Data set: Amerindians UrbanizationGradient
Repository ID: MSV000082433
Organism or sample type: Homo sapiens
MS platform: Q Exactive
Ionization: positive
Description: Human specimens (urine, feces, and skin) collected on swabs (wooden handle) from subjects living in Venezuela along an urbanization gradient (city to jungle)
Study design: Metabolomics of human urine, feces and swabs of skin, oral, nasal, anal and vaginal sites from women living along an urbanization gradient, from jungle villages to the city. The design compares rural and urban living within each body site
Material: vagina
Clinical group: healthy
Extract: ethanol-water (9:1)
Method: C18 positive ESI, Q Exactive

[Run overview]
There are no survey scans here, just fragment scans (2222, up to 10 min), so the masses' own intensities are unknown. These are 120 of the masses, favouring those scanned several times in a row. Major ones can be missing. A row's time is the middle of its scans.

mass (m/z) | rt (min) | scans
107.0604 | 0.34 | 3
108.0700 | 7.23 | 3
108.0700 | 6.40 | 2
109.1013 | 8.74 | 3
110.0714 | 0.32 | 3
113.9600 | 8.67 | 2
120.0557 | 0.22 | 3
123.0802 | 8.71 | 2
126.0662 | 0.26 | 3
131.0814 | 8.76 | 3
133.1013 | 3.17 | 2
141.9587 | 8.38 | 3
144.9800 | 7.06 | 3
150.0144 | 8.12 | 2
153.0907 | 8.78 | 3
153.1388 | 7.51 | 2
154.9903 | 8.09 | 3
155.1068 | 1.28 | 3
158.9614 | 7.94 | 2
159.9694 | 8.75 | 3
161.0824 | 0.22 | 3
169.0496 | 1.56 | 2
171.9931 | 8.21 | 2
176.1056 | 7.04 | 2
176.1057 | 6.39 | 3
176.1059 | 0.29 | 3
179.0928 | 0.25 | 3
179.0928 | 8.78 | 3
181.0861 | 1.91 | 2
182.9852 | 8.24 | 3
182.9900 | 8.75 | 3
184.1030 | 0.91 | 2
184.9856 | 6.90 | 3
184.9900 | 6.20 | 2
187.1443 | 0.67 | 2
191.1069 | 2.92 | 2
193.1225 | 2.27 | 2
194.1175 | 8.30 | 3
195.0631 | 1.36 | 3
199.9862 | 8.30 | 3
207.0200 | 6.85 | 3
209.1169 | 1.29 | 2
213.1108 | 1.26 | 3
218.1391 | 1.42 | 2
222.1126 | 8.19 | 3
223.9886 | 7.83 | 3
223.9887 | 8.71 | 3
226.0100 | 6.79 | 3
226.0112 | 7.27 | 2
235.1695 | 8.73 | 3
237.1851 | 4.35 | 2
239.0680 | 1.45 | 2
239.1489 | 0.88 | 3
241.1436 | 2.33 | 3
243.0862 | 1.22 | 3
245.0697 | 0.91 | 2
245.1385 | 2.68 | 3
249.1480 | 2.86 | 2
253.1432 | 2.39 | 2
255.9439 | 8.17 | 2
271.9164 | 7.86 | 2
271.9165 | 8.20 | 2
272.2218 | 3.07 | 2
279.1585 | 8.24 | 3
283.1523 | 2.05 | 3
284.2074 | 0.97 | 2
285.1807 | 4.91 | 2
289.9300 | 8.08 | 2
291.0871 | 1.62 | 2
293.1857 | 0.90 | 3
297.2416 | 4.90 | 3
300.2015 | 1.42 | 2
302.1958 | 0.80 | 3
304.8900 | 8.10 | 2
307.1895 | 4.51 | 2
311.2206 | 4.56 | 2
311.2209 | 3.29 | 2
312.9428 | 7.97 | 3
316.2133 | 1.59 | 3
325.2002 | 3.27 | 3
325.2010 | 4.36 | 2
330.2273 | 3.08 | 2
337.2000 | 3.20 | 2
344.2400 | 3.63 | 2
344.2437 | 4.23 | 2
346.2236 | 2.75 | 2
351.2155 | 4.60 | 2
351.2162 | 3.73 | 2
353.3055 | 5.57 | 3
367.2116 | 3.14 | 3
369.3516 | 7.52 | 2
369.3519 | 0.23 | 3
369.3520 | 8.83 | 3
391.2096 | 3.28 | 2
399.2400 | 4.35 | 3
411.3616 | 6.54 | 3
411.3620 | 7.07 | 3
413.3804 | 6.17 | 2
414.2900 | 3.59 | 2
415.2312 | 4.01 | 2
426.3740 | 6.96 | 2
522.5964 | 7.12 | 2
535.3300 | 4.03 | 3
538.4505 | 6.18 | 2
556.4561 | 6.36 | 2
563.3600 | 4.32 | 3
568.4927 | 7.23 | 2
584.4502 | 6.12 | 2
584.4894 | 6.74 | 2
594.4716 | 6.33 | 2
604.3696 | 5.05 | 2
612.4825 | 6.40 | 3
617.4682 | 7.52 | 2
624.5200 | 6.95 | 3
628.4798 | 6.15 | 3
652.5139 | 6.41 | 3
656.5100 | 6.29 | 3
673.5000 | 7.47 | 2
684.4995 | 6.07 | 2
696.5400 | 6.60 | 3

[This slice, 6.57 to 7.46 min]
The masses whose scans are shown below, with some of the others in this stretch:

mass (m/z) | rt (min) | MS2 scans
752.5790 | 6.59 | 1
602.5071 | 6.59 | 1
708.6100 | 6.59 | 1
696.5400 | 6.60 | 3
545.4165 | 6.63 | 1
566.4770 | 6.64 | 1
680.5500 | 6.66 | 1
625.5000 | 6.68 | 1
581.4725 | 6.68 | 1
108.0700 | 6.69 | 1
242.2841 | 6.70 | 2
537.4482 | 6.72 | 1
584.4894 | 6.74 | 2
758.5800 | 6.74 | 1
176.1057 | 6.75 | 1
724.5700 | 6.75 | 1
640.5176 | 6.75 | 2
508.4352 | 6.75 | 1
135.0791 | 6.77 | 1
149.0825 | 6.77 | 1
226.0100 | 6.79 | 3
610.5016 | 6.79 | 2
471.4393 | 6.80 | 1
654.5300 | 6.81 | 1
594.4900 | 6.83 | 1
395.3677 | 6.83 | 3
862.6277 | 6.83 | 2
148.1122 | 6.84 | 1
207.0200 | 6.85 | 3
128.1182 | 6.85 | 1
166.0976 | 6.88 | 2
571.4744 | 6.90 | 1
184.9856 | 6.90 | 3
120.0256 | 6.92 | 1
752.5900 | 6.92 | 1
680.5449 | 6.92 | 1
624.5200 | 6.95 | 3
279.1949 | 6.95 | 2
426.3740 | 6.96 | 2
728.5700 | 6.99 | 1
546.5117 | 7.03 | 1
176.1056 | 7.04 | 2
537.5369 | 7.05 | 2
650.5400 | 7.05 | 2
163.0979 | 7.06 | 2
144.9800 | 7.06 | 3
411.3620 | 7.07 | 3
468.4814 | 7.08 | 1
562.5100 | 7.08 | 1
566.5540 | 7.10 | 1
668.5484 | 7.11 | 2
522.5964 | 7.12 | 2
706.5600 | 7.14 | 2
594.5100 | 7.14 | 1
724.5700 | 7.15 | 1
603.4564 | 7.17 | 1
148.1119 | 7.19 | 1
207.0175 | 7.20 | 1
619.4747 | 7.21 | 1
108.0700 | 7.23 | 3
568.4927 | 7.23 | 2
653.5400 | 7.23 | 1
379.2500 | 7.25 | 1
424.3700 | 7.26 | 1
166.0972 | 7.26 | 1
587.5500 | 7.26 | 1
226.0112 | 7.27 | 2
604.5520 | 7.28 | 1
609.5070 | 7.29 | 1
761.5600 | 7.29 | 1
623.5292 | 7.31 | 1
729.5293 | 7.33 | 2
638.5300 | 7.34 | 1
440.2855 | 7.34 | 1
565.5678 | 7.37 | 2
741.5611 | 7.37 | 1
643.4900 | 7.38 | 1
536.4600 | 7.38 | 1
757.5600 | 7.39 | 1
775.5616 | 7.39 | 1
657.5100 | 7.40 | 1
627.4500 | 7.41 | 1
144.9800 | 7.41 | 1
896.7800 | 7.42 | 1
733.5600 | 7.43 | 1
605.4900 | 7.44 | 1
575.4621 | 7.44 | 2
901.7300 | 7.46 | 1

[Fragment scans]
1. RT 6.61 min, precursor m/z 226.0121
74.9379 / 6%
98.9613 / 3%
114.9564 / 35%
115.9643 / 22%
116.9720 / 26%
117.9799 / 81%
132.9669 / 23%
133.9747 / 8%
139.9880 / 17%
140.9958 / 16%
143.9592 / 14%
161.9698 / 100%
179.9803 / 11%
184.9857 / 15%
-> Likely inorganic or metal-containing ion. (p = 0.80)

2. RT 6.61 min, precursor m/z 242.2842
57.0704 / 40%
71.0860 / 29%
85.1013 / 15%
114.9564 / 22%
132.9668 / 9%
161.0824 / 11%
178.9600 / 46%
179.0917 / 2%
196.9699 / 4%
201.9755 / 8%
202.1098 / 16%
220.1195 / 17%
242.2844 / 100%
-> The ion is C16H36N+.

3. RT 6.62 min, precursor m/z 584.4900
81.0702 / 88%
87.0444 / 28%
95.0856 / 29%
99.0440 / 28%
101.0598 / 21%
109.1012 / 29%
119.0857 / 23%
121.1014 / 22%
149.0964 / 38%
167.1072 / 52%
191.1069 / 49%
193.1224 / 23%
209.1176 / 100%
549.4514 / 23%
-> Tentative composition C34H66NO6+. This ion alone may not settle the call. (p = 0.76).
Assigned peaks: 81.0702: C6H9+; 87.0444: C4H7O2+; 95.0856: C7H11+; 99.0440: C5H7O2+; 101.0598: C5H9O2+; 109.1012: C8H13+; 119.0857: C9H11+; 149.0964: C10H13O+; 167.1072: C10H15O2+; 191.1069: C12H15O2+; 193.1224: C12H17O2+; 209.1176: C12H17O3+; 549.4514: C34H61O5+ loss of H2O + NH3

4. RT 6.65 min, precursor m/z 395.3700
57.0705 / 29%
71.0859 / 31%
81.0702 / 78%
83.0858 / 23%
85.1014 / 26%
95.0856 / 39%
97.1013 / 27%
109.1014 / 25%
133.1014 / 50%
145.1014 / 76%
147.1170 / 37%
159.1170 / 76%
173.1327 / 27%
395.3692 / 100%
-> Likely formula C29H50O2 ([M+H-2H2O]+, ion C29H47+). (p = 0.86).
Assigned peaks: 57.0705: C4H9+; 71.0859: C5H11+; 81.0702: C6H9+; 83.0858: C6H11+; 85.1014: C6H13+; 95.0856: C7H11+; 97.1013: C7H13+; 109.1014: C8H13+; 145.1014: C11H13+; 147.1170: C11H15+; 159.1170: C12H15+; 173.1327: C13H17+; 395.3692: precursor

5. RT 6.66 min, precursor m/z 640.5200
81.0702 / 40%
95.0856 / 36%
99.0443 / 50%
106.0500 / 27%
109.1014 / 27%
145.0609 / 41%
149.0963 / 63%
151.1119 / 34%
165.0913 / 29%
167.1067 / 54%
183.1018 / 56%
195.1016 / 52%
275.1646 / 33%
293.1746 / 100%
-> Tentative composition C37H70NO7+. This scan alone may not settle the call. (p = 0.55).
Assigned peaks: 81.0702: C6H9+; 95.0856: C7H11+; 99.0443: C5H7O2+; 109.1014: C8H13+; 149.0963: C10H13O+; 151.1119: C10H15O+; 165.0913: C10H13O2+; 167.1067: C10H15O2+; 183.1018: C10H15O3+; 195.1016: C11H15O3+; 275.1646: C17H23O3+; 293.1746: C17H25O4+

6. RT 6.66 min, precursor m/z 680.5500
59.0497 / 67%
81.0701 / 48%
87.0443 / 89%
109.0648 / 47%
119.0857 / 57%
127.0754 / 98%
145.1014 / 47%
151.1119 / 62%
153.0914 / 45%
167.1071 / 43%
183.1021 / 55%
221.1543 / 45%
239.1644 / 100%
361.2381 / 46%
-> Tentative composition C40H74NO7+. This ion alone may not settle the call. (p = 0.52).
Assigned peaks: 59.0497: C3H7O+; 81.0701: C6H9+; 87.0443: C4H7O2+; 109.0648: C7H9O+; 119.0857: C9H11+; 127.0754: C7H11O2+; 145.1014: C11H13+; 151.1119: C10H15O+; 153.0914: C9H13O2+; 167.1071: C10H15O2+; 183.1021: C10H15O3+; 221.1543: C14H21O2+; 239.1644: C14H23O3+; 361.2381: C22H33O4+

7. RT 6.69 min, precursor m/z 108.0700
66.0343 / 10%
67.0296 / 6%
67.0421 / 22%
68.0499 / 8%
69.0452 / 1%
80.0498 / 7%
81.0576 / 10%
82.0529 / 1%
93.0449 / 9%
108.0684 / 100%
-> By mass alone: 93.0449 C5H5N2+, 80.0498 C5H6N+, 68.0499 C4H6N+, 67.0296 C3H3N2+, 66.0343 C4H4N+.

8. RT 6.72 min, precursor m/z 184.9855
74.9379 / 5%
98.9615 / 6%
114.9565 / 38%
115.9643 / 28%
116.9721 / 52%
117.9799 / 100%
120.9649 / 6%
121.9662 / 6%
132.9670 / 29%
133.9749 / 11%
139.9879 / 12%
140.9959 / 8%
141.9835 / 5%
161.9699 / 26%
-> Likely inorganic or metal-containing ion. (p = 0.80)

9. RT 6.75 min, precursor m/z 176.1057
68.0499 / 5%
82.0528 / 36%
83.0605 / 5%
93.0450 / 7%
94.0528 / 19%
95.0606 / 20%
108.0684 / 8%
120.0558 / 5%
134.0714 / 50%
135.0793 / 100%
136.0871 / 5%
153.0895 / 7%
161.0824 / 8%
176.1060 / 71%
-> By mass alone: 68.0499 C4H6N+.

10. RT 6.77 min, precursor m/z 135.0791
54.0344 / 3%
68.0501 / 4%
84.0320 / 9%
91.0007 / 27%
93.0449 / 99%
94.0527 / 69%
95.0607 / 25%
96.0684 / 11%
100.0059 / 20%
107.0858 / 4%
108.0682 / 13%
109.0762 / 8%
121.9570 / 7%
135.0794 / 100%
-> Mass differences fit HCN to 108.0682. By mass alone: 95.0607 C5H7N2+, 93.0449 C5H5N2+.

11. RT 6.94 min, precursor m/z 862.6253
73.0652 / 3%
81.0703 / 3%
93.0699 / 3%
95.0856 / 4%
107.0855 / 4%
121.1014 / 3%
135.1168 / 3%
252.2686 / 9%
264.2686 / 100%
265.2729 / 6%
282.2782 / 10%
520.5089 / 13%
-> C46H87NO13, [M+H]+: Hex2Cer 18:1;O2/16:0 or an isomer (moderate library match).
Assigned peaks: 93.0699: C7H9+; 95.0856: C7H11+; 252.2686: C17H34N+; 264.2686: C18H34N+; 282.2782: C18H36NO+; 520.5089: C34H66NO2+

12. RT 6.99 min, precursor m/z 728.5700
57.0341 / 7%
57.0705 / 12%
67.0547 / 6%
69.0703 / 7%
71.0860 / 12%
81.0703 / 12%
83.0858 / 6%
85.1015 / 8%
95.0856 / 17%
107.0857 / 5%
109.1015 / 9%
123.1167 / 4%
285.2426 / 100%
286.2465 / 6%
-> By mass alone: 109.1015 C8H13+, 95.0856 C7H11+, 85.1015 C6H13+, 83.0858 C6H11+, 81.0703 C6H9+, 71.0860 C5H11+, 69.0703 C5H9+, 67.0547 C5H7+, 57.0705 C4H9+, 57.0341 C3H5O+. Ranked ion formulas (unconfirmed): C41H78NO9+ 0.39.

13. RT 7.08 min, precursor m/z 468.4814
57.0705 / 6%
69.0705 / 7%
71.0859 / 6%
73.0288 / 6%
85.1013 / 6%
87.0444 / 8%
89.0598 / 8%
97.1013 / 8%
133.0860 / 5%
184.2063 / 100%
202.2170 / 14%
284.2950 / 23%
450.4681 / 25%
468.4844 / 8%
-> By mass alone: 97.1013 C7H13+, 89.0598 C4H9O2+, 87.0444 C4H7O2+, 85.1013 C6H13+, 73.0288 C3H5O2+, 71.0859 C5H11+, 69.0705 C5H9+, 57.0705 C4H9+.

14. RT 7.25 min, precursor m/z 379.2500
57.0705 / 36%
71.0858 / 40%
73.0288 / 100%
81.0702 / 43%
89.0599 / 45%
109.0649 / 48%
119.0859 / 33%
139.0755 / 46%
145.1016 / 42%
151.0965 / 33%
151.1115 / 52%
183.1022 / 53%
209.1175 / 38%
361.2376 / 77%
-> Tentative composition C22H35O5+. (p = 0.59).
Assigned peaks: 57.0705: C4H9+; 71.0858: C5H11+; 73.0288: C3H5O2+; 81.0702: C6H9+; 109.0649: C7H9O+; 119.0859: C9H11+; 139.0755: C8H11O2+; 145.1016: C11H13+; 151.0965: C6H15O4+; 151.1115: C10H15O+; 183.1022: C10H15O3+; 209.1175: C12H17O3+; 361.2376: C22H33O4+ loss of H2O

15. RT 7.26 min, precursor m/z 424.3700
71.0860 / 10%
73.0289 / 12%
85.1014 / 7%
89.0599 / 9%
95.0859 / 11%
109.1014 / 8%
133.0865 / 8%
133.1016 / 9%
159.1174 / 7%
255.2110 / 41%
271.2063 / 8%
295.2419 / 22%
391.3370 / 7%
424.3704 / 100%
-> By mass alone: 159.1174 C12H15+, 109.1014 C8H13+, 95.0859 C7H11+, 89.0599 C4H9O2+, 85.1014 C6H13+, 73.0289 C3H5O2+, 71.0860 C5H11+. Commonly read as 89.0599 (polyethylene glycol unit), though other structures fit.

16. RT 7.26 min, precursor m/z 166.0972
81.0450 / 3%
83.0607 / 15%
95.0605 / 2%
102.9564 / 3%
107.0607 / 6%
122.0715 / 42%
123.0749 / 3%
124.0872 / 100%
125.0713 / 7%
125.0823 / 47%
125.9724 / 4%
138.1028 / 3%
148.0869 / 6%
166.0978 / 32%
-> Likely formula C8H11N3O ([M+H]+, ion C8H12N3O+). (p = 0.88).
Assigned peaks: 83.0607: C4H7N2+ loss of C4H5NO; 107.0607: C6H7N2+ loss of C2H5NO; 122.0715: C6H8N3+ loss of C2H4O; 124.0872: C6H10N3+ loss of C2H2O; 125.0713: C6H9N2O+ loss of C2H3N; 148.0869: C8H10N3+ loss of H2O; 166.0978: precursor
Ranked candidates for C8H11N3O [M+H]+: N-[(2-methylpyrimidin-4-yl)methyl]acetamide, CC(=O)NCc1ccnc(C)n1: 0.05; CC(=O)Cc1cnc(C)nc1N (in silico): 0.05; Cc1ncc(CCC=O)c(N)n1 (in silico): 0.03; none of these: 0.87

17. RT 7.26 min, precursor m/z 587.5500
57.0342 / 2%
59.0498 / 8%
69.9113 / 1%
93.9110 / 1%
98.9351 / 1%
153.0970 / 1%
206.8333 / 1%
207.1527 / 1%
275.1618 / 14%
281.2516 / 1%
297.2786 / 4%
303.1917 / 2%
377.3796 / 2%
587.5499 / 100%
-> The ion is C36H72N2NaO2+. This ion alone may not settle the call.

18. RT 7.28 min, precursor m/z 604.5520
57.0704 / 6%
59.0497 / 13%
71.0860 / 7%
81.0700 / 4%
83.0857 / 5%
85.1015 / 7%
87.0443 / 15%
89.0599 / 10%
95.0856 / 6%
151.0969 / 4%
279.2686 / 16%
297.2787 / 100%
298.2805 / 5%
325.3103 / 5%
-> Ranked ion formulas (unconfirmed): C35H74NO6+ 0.59. Top candidate: [M+NH4]+ of C35H70O6. Assuming C35H74NO6+: peaks explained: 325.3103 C21H41O2+, 297.2787 C19H37O2+, 279.2686 C19H35O+, 151.0969 C6H15O4+, 95.0856 C7H11+, 87.0443 C4H7O2+, 85.1015 C6H13+, 83.0857 C6H11+, 81.0700 C6H9+, 71.0860 C5H11+, 59.0497 C3H7O+, 57.0704 C4H9+.

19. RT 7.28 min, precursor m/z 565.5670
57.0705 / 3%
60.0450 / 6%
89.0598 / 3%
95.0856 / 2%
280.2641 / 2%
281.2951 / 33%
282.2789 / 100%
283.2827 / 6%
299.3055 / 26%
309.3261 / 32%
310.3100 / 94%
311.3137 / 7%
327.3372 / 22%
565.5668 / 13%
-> [M+H]+ of C36H72N2O2; probably N-[2-(hexadecanoylamino)ethyl]octadecanamide, CCCCCCCCCCCCCCCCCC(=O)NCCNC(=O)CCCCCCCCCCCCCCC or a near isomer. (p = 0.73).
Assigned peaks: 60.0450: C2H6NO+; 281.2951: C18H37N2+; 282.2789: C18H36NO+; 299.3055: C18H39N2O+; 309.3261: C20H41N2+; 310.3100: C20H40NO+; 327.3372: C20H43N2O+; 565.5668: precursor

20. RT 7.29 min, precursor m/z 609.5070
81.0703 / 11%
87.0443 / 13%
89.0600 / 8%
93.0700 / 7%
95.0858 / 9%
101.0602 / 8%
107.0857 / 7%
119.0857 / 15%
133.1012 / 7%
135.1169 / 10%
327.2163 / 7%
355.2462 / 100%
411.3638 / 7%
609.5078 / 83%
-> Ranked ion formulas (unconfirmed): C37H69O6+ 0.51. Top candidate: [M+H]+ of C37H68O6. Assuming C37H69O6+: assigned product ions: 355.2462 C20H35O5+, 327.2163 C18H31O5+, 135.1169 C10H15+, 119.0857 C9H11+, 107.0857 C8H11+, 101.0602 C5H9O2+, 95.0858 C7H11+, 93.0700 C7H9+, 87.0443 C4H7O2+, 81.0703 C6H9+.

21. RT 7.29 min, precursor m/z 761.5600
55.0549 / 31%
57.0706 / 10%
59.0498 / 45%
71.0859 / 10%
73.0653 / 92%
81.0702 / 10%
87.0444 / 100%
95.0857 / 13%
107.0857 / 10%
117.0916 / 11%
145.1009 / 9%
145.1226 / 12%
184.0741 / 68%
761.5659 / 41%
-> By mass alone: 145.1009 C11H13+, 107.0857 C8H11+, 95.0857 C7H11+, 87.0444 C4H7O2+, 81.0702 C6H9+, 71.0859 C5H11+, 59.0498 C3H7O+, 57.0706 C4H9+, 55.0549 C4H7+.

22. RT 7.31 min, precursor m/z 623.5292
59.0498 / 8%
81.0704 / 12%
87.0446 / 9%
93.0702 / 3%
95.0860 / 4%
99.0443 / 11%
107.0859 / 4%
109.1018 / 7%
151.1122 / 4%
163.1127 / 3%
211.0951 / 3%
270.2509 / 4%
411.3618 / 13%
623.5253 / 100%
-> By mass alone: 163.1127 C11H15O+, 109.1018 C8H13+, 107.0859 C8H11+, 95.0860 C7H11+, 93.0702 C7H9+, 87.0446 C4H7O2+, 81.0704 C6H9+, 59.0498 C3H7O+.

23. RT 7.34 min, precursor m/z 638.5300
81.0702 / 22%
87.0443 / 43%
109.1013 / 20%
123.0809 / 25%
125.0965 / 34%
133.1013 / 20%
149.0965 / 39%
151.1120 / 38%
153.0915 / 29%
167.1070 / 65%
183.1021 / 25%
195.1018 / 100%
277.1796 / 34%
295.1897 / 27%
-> By mass alone: 109.1013 C8H13+, 87.0443 C4H7O2+, 81.0702 C6H9+.

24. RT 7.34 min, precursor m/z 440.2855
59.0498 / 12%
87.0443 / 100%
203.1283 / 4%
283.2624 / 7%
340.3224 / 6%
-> Ranked ion formulas (unconfirmed): C20H42NO9+ 0.72. Top candidate: [M+NH4]+ of C20H38O9. Assuming C20H42NO9+: fragment formulas: 283.2624 C18H35O2+, 87.0443 C4H7O2+, 59.0498 C3H7O+.

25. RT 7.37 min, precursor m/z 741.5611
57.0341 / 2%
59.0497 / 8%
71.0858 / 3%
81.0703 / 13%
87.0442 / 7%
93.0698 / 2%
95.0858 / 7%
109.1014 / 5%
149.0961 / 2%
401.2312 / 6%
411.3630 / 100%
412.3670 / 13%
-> By mass alone: 95.0858 C7H11+, 87.0442 C4H7O2+, 81.0703 C6H9+, 59.0497 C3H7O+.

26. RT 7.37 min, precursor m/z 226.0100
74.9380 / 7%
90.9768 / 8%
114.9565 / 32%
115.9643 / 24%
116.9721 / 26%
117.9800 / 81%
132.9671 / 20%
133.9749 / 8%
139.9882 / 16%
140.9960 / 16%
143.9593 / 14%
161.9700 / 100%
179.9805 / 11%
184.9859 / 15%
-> Likely inorganic or metal-containing ion. (p = 0.80)

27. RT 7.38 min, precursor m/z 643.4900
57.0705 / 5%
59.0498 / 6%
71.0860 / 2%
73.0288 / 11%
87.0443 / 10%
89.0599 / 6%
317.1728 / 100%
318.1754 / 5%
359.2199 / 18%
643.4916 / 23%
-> By mass alone: 89.0599 C4H9O2+, 87.0443 C4H7O2+, 73.0288 C3H5O2+, 59.0498 C3H7O+, 57.0705 C4H9+. Ranked ion formulas (unconfirmed): C35H67N2O8+ 0.17.

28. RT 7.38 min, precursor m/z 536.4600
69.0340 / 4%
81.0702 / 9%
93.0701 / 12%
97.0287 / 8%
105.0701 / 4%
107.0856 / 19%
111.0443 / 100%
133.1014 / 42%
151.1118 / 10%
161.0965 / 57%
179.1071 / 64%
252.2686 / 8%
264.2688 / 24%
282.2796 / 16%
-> By mass alone: 107.0856 C8H11+, 93.0701 C7H9+, 81.0702 C6H9+.

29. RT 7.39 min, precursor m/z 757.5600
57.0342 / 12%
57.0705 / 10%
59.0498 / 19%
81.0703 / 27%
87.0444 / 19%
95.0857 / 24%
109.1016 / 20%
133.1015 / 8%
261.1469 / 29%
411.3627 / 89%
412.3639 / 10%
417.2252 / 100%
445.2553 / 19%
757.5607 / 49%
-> Tentative composition C44H78NaO8+. This ion alone may not settle the call. (p = 0.58).
Assigned peaks: 57.0342: C3H5O+; 57.0705: C4H9+; 59.0498: C3H7O+; 81.0703: C6H9+; 87.0444: C4H7O2+; 95.0857: C7H11+; 109.1016: C8H13+; 261.1469: C14H22NaO3+; 417.2252: C22H34NaO6+; 445.2553: C24H38NaO6+; 757.5607: precursor

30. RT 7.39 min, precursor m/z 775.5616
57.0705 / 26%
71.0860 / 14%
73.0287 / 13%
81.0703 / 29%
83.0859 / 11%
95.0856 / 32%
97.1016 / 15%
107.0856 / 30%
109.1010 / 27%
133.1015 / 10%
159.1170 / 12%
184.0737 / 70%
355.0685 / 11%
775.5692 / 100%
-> By mass alone: 159.1170 C12H15+, 109.1010 C8H13+, 107.0856 C8H11+, 97.1016 C7H13+, 95.0856 C7H11+, 83.0859 C6H11+, 81.0703 C6H9+, 73.0287 C3H5O2+, 71.0860 C5H11+, 57.0705 C4H9+.

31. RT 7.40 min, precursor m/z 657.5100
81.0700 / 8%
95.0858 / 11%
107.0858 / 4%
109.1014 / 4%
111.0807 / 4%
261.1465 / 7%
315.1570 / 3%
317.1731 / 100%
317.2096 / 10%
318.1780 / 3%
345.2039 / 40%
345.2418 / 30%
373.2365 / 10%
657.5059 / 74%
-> By mass alone: 95.0858 C7H11+, 81.0700 C6H9+.

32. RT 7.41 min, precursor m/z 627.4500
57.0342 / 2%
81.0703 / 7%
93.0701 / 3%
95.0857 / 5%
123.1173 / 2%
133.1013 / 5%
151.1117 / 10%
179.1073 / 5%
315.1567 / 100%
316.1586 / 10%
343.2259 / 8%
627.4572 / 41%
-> By mass alone: 95.0857 C7H11+, 81.0703 C6H9+.

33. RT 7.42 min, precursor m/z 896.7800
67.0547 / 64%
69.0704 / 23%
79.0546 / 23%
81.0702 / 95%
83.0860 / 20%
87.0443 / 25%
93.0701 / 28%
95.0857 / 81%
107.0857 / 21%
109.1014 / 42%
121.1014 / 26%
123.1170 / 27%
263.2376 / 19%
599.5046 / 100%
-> By mass alone: 123.1170 C9H15+, 109.1014 C8H13+, 107.0857 C8H11+, 95.0857 C7H11+, 93.0701 C7H9+, 87.0443 C4H7O2+, 83.0860 C6H11+, 81.0702 C6H9+, 79.0546 C6H7+, 69.0704 C5H9+, 67.0547 C5H7+.

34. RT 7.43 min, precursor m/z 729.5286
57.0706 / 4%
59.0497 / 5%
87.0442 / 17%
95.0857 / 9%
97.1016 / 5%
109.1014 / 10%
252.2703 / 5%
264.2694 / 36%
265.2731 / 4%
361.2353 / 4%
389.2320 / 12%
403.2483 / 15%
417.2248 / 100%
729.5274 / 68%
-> By mass alone: 109.1014 C8H13+, 95.0857 C7H11+, 87.0442 C4H7O2+, 59.0497 C3H7O+.

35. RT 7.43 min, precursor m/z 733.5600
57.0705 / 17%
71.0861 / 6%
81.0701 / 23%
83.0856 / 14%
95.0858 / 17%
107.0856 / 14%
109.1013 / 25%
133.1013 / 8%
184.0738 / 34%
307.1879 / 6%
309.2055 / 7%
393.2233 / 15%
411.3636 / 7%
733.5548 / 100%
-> By mass alone: 109.1013 C8H13+, 107.0856 C8H11+, 95.0858 C7H11+, 83.0856 C6H11+, 81.0701 C6H9+, 71.0861 C5H11+, 57.0705 C4H9+.

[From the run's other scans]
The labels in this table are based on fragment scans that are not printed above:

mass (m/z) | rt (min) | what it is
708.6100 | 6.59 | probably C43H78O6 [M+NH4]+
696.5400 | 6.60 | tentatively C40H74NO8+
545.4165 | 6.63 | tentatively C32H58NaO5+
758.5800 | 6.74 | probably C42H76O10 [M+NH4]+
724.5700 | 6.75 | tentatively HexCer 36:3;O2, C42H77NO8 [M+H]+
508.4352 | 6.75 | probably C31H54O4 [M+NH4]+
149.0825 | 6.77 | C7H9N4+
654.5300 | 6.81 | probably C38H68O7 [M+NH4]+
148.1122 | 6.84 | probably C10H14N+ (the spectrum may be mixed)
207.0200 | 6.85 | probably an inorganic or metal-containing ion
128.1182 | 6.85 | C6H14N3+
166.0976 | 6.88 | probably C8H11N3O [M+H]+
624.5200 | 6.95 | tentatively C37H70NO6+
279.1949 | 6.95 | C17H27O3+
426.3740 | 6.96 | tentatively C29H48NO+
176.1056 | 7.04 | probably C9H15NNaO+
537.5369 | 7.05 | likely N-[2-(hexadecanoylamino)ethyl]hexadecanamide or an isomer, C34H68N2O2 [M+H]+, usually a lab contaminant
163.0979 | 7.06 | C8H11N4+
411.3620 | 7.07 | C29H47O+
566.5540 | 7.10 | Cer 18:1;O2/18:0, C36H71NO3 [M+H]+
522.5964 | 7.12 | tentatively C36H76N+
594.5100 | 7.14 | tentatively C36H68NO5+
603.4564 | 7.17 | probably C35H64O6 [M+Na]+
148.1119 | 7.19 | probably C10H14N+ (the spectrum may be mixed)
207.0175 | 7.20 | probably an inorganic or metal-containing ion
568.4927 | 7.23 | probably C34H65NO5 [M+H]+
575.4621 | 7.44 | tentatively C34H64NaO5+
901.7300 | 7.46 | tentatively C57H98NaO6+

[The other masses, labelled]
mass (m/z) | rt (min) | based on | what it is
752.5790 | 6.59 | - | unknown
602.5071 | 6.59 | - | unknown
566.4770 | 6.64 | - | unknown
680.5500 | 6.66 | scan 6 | tentatively C40H74NO7+
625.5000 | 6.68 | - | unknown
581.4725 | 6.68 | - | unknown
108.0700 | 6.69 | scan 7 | unknown
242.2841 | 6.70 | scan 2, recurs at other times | probably C16H36N+ (perhaps background, or a peak's tail)
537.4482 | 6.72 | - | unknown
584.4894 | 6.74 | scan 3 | tentatively C34H66NO6+
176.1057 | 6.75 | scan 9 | unknown
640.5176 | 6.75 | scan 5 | tentatively C37H70NO7+
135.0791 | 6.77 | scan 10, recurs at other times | unknown (perhaps background, or a peak's tail)
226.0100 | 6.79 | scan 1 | probably an inorganic or metal-containing ion
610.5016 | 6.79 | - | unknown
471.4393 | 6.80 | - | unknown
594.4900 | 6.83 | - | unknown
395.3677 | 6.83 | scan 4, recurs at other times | probably C29H50O2 [M+H-2H2O]+ (perhaps background, or a peak's tail)
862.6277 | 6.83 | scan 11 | tentatively Hex2Cer 18:1;O2/16:0 or an isomer, C46H87NO13 [M+H]+
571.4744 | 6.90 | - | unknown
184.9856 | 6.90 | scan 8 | probably an inorganic or metal-containing ion
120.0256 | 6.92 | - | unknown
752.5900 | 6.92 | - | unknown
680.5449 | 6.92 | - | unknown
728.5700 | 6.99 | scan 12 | unknown
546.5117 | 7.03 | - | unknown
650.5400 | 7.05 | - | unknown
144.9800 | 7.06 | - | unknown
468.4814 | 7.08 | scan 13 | unknown
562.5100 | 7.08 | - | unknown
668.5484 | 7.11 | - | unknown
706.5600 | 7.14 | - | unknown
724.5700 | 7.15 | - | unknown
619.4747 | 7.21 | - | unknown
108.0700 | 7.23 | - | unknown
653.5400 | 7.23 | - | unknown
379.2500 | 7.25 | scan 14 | tentatively C22H35O5+
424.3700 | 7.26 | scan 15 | unknown
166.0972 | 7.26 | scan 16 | probably C8H11N3O [M+H]+
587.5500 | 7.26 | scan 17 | probably C36H72N2NaO2+
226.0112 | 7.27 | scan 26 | probably an inorganic or metal-containing ion
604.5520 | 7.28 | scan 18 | unknown
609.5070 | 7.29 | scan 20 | unknown
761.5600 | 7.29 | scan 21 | unknown
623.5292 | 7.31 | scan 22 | unknown
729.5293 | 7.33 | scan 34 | unknown
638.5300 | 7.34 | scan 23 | unknown
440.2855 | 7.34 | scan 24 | unknown
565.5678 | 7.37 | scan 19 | likely N-[2-(hexadecanoylamino)ethyl]octadecanamide or an isomer, C36H72N2O2 [M+H]+, usually a lab contaminant
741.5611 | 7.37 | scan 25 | unknown
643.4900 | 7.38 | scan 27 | unknown
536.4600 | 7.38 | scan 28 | unknown
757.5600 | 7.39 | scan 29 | tentatively C44H78NaO8+
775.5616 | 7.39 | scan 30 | unknown
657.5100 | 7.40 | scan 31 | unknown
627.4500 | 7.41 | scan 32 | unknown
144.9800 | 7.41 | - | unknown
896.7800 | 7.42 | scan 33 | unknown
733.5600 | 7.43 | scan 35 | unknown
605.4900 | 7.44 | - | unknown